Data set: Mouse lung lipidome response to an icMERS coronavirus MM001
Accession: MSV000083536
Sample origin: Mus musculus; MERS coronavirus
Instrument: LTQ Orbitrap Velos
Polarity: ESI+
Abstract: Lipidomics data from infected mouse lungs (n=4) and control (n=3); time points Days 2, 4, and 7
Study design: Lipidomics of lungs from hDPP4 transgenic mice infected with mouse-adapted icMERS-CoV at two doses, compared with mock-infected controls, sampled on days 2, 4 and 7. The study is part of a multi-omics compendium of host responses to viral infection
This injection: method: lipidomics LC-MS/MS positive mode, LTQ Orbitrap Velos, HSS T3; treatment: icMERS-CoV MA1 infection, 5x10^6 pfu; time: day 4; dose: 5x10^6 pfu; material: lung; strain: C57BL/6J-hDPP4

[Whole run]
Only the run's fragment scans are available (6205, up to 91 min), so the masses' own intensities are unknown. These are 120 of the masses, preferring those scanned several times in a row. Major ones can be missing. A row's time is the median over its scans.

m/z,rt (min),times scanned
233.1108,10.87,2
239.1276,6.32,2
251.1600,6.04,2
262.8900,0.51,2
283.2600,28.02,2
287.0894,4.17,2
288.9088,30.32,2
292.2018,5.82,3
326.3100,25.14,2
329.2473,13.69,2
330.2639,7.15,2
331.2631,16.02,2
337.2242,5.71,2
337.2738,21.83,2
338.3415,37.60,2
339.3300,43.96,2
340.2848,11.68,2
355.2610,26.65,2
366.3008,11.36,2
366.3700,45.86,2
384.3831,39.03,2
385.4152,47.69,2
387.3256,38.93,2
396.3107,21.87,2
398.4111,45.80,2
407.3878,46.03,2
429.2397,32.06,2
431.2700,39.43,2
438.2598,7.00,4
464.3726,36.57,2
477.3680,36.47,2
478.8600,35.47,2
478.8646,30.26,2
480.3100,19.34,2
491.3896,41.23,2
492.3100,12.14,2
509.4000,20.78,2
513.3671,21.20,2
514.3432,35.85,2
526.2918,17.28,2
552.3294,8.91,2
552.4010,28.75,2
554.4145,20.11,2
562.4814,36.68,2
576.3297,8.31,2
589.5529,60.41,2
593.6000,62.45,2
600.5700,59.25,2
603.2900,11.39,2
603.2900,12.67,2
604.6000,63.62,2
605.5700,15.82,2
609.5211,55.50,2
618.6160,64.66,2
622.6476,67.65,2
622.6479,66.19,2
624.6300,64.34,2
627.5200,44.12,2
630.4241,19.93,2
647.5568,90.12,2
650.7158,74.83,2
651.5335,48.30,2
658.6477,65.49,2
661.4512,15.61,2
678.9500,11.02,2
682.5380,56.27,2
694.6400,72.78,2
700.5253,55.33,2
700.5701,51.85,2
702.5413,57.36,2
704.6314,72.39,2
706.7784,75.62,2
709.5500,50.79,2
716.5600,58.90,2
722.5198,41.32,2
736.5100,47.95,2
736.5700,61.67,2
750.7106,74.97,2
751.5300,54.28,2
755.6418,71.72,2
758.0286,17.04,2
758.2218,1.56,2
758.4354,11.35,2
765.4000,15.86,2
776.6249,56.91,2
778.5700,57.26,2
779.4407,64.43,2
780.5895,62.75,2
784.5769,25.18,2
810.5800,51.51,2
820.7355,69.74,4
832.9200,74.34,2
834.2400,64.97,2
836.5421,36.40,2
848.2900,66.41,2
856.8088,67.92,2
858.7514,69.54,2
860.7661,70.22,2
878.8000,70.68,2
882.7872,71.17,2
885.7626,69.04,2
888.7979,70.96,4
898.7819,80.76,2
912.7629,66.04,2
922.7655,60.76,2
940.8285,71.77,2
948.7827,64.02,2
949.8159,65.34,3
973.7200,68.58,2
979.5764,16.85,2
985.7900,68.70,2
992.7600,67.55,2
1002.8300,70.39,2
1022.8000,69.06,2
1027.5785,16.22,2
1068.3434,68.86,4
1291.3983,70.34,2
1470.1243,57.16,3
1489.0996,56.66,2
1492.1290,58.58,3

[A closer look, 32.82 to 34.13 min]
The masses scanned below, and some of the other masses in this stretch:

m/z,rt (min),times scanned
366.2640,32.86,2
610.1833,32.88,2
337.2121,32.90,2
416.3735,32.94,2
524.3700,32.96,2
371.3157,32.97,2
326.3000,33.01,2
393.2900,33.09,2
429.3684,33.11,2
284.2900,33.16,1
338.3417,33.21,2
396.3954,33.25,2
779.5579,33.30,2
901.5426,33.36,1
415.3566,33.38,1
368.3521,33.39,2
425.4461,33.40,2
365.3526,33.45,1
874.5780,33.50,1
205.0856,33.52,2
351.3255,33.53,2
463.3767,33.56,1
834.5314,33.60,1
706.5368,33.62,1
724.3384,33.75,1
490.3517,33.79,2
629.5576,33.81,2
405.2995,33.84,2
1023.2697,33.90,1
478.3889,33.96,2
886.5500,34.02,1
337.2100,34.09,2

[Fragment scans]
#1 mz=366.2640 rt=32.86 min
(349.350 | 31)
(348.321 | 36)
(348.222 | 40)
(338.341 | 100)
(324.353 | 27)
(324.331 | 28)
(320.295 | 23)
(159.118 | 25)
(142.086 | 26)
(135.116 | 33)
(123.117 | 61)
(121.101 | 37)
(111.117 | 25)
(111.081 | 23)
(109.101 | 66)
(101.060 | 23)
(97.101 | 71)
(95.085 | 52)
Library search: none. No confident formula. By mass alone: 159.118 C12H15+, 135.116 C10H15+, 123.117 C9H15+, 121.101 C9H13+, 111.117 C8H15+, 111.081 C7H11O+, 109.101 C8H13+, 97.101 C7H13+, 95.085 C7H11+.

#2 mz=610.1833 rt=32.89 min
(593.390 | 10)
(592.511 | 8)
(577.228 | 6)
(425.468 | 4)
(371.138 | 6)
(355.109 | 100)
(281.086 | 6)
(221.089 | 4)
Reads as siloxane background ion. This scan alone may not settle the call.

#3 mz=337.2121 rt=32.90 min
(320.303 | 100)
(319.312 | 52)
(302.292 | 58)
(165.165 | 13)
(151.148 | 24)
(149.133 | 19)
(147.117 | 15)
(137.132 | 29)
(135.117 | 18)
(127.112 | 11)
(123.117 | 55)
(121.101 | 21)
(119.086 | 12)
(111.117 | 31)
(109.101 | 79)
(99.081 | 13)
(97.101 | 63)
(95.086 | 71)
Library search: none. No confident formula. By mass alone: 165.165 C12H21+, 151.148 C11H19+, 149.133 C11H17+, 147.117 C11H15+, 137.132 C10H17+, 135.117 C10H15+, 123.117 C9H15+, 121.101 C9H13+, 119.086 C9H11+, 111.117 C8H15+, 109.101 C8H13+, 97.101 C7H13+, 95.086 C7H11+.

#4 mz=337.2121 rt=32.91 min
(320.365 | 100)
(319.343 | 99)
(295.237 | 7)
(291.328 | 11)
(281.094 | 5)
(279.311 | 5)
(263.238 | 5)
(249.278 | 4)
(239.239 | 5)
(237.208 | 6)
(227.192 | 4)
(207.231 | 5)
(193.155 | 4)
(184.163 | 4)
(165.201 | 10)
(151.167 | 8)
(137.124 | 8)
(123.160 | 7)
Tentative composition C18H29N2O4+. Much of the strong signal is not assigned to this ion.

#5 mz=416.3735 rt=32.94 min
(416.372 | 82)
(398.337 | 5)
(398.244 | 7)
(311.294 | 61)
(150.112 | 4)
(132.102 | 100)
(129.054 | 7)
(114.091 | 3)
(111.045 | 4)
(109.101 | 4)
[M+H]+ of C24H49NO4; a weak lead is CCCCCCCCCCCCCCCCCC(=O)OCCN(CCO)CCO or something close to it.
Peak assignments: 111.045 = C6H7O2+; 129.054 = C6H9O3+; 132.102 = C6H14NO2+; 311.294 = C20H39O2+; 416.372 = C24H50NO4+ (precursor)
Candidates for C24H49NO4 [M+H]+, with the chance of each: CCCCCCCCCCCCCCCCCC(=O)OCCN(CCO)CCO, p=37%; other, p=63%

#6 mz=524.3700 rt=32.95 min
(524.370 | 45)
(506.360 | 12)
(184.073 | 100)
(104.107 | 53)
[M+H]+ of LPC 18:0, C26H54NO7P (rule-based lipid annotation).
Peak assignments: 104.107 = C5H14NO+; 184.073 = C5H15NO4P+; 506.360 = C26H53NO6P+ (loss of H2O); 524.370 = C26H55NO7P+ (precursor)

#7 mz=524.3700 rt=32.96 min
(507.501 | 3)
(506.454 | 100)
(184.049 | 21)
The ion is C26H55NO7P+. Much of the strong signal is not assigned to this ion.

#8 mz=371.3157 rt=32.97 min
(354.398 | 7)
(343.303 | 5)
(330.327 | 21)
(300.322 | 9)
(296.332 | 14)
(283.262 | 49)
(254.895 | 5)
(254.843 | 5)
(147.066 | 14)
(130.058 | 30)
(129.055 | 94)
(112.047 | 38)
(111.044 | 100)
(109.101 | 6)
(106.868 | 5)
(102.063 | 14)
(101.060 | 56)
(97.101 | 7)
Tentatively Di(2-ethylhexyl) adipate, CCCCC(CC)COC(=O)CCCCC(=O)OCC(CC)CCCC (C22H42O4, [M+H]+).
Peak assignments: 97.101 = C7H13+; 101.060 = C5H9O2+; 109.101 = C8H13+; 111.044 = C6H7O2+; 129.055 = C6H9O3+; 147.066 = C6H11O4+; 283.262 = C18H35O2+ (loss of C4H8O2)
Candidates for C22H42O4 [M+H]+, with the chance of each: Di(2-ethylhexyl) adipate, CCCCC(CC)COC(=O)CCCCC(=O)OCC(CC)CCCC, p=68%; Dioctyl adipate, CCCCCCCCOC(=O)CCCCC(=O)OCCCCCCCC, p=8%; other, p=24%

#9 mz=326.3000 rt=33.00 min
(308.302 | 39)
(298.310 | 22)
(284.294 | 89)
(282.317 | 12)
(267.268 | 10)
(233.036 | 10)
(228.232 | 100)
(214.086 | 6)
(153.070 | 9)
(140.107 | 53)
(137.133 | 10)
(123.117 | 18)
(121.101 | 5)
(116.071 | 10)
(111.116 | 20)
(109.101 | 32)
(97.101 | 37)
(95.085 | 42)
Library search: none. No confident formula. By mass alone: 123.117 C9H15+, 121.101 C9H13+, 116.071 C5H10NO2+, 111.116 C8H15+, 109.101 C8H13+, 97.101 C7H13+, 95.085 C7H11+.

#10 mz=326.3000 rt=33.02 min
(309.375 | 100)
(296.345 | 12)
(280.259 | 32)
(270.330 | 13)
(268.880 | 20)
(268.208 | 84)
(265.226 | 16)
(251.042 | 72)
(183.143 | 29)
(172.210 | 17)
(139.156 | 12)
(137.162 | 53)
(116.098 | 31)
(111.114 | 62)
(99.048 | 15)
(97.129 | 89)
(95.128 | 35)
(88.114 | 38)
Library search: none. No confident formula. Mass differences fit C2H6O to 280.259.

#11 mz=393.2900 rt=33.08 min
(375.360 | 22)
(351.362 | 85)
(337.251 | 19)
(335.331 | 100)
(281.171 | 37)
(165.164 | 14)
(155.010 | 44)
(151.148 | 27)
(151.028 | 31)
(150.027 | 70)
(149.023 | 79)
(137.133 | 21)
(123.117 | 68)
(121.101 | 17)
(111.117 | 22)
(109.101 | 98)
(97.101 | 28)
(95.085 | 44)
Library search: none. No confident formula. By mass alone: 165.164 C12H21+, 151.148 C11H19+, 137.133 C10H17+, 123.117 C9H15+, 121.101 C9H13+, 111.117 C8H15+, 109.101 C8H13+, 97.101 C7H13+, 95.085 C7H11+.

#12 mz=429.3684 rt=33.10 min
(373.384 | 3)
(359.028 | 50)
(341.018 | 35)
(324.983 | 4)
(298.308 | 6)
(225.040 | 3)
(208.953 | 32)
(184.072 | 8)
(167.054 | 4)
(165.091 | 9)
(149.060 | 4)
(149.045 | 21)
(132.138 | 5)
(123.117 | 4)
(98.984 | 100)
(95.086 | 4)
Reads as siloxane background ion.

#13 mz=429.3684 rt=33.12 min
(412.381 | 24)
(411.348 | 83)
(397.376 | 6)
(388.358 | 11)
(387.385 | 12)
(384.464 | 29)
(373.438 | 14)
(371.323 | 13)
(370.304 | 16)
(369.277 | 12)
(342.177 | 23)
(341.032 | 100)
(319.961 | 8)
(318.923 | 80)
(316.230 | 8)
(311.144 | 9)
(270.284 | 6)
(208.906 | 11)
Reads as siloxane background ion. This scan alone may not settle the call.

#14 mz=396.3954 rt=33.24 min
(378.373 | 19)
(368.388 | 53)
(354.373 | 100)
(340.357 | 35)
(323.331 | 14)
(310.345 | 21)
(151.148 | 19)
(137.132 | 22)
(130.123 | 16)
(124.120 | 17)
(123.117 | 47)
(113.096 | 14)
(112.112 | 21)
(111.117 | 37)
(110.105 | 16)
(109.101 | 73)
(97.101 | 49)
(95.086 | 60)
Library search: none. Formula candidates: C24H50N3O+ 0.09. By mass alone: 151.148 C11H19+, 137.132 C10H17+, 123.117 C9H15+, 112.112 C7H14N+, 111.117 C8H15+, 109.101 C8H13+, 97.101 C7H13+, 95.086 C7H11+.

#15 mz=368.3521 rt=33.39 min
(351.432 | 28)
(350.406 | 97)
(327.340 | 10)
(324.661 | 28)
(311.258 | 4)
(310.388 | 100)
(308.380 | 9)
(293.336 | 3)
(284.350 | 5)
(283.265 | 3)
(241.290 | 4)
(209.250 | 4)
The ion is C23H46NO2+. This scan alone may not settle the call. Much of the strong signal is not assigned to this ion.

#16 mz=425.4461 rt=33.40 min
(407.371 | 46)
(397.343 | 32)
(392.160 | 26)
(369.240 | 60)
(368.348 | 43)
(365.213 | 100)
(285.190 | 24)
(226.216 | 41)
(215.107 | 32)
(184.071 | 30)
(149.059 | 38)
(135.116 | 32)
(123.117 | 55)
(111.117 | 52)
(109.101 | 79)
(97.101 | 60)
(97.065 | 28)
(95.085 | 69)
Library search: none. No confident formula. By mass alone: 123.117 C9H15+, 111.117 C8H15+, 109.101 C8H13+, 97.101 C7H13+, 95.085 C7H11+.

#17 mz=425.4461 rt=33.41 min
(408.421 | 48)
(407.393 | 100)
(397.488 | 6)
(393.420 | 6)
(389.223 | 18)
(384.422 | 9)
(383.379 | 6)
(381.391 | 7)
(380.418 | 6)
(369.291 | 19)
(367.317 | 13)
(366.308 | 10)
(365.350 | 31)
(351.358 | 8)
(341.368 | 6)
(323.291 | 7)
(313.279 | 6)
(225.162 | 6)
Tentative composition C27H57N2O+.

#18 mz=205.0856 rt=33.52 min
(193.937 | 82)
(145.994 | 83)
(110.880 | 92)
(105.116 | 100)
Tentative composition C12H13O3+.

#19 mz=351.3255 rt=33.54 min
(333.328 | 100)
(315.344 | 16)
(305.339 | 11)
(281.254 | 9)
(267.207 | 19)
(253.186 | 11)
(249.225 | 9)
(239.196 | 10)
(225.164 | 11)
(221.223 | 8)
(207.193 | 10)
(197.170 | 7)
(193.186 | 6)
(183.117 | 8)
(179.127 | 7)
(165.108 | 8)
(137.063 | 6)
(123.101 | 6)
The ion is C23H43O2+. This scan alone may not settle the call. Much of the strong signal is not assigned to this ion.

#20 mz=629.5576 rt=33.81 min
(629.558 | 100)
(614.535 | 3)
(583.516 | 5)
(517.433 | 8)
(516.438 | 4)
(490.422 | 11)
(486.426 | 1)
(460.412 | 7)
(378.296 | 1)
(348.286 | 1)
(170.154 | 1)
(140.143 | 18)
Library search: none. No confident formula. Mass differences fit C2H6O to 583.516. By mass alone: 140.143 C9H18N+.

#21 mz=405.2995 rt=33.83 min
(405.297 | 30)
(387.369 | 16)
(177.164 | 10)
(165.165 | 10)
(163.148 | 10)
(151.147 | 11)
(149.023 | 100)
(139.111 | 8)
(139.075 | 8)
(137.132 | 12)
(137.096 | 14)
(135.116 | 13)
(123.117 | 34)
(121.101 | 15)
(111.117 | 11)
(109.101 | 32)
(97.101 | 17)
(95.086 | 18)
Likely formula C25H40O4 ([M+H]+, ion C25H41O4+). This scan alone may not settle the call.
Peak assignments: 95.086 = C7H11+; 97.101 = C7H13+; 109.101 = C8H13+; 111.117 = C8H15+; 121.101 = C9H13+; 123.117 = C9H15+; 135.116 = C10H15+; 137.096 = C9H13O+; 137.132 = C10H17+; 139.075 = C8H11O2+; 139.111 = C9H15O+; 149.023 = C8H5O3+; 151.147 = C11H19+; 163.148 = C12H19+; 165.165 = C12H21+; 177.164 = C13H21+; 405.297 = C25H41O4+ (precursor)

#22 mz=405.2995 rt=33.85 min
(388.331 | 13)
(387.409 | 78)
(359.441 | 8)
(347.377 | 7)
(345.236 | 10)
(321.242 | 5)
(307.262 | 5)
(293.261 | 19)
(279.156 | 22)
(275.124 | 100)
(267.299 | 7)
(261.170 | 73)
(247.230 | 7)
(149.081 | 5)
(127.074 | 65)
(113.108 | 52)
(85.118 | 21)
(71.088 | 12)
The ion is C25H41O4+. This scan alone may not settle the call. Much of the strong signal is not assigned to this ion.

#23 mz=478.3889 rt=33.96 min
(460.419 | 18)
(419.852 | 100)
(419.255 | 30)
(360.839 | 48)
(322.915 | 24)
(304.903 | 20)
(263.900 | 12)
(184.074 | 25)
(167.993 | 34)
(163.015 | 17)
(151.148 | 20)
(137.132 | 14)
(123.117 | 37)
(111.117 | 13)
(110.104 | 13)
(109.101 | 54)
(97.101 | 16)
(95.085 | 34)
Tentative composition C29H52NO4+.

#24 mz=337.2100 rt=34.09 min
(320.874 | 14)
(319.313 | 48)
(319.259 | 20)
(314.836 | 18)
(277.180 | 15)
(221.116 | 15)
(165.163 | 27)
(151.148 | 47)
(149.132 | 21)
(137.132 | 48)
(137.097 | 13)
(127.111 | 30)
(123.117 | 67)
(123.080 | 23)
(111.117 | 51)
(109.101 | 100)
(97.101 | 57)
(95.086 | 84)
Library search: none. Formula candidates: C18H29N2O4+ 0.12. By mass alone: 165.163 C12H21+, 151.148 C11H19+, 149.132 C11H17+, 137.132 C10H17+, 137.097 C9H13O+, 123.117 C9H15+, 111.117 C8H15+, 109.101 C8H13+, 97.101 C7H13+, 95.086 C7H11+.

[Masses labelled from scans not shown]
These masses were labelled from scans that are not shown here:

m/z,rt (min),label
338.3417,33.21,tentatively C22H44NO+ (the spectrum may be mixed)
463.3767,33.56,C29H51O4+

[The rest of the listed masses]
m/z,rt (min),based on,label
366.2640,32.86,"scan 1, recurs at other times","unknown (perhaps background, or a peak's tail)"
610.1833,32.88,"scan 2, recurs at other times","probably a siloxane background ion (perhaps background, or a peak's tail)"
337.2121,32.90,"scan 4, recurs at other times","tentatively C18H29N2O4+ (the spectrum may be mixed) (perhaps background, or a peak's tail)"
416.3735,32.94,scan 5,"tentatively CCCCCCCCCCCCCCCCCC(=O)OCCN(CCO)CCO or an isomer, C24H49NO4 [M+H]+, usually a lab contaminant"
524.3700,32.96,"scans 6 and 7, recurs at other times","LPC 18:0, C26H54NO7P [M+H]+ (perhaps background, or a peak's tail)"
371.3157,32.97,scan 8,"tentatively Di(2-ethylhexyl) adipate, C22H42O4 [M+H]+, usually a lab contaminant"
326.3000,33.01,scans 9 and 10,unknown
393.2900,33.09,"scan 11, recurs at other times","unknown (perhaps background, or a peak's tail)"
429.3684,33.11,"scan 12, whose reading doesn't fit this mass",unknown
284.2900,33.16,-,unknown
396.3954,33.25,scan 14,unknown
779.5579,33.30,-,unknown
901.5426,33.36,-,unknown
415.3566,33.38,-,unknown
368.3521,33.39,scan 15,probably C23H46NO2+ (the spectrum may be mixed)
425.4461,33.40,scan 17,tentatively C27H57N2O+
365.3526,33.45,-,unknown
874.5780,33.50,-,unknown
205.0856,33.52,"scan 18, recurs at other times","tentatively C12H13O3+ (perhaps background, or a peak's tail)"
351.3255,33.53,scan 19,probably C23H43O2+ (the spectrum may be mixed)
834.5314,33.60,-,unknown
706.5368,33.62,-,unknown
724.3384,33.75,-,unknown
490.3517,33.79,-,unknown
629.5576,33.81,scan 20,unknown
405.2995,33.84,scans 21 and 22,probably C25H40O4 [M+H]+
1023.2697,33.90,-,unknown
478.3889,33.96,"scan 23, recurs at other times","tentatively C29H52NO4+ (perhaps background, or a peak's tail)"
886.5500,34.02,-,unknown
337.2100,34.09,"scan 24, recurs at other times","unknown (perhaps background, or a peak's tail)"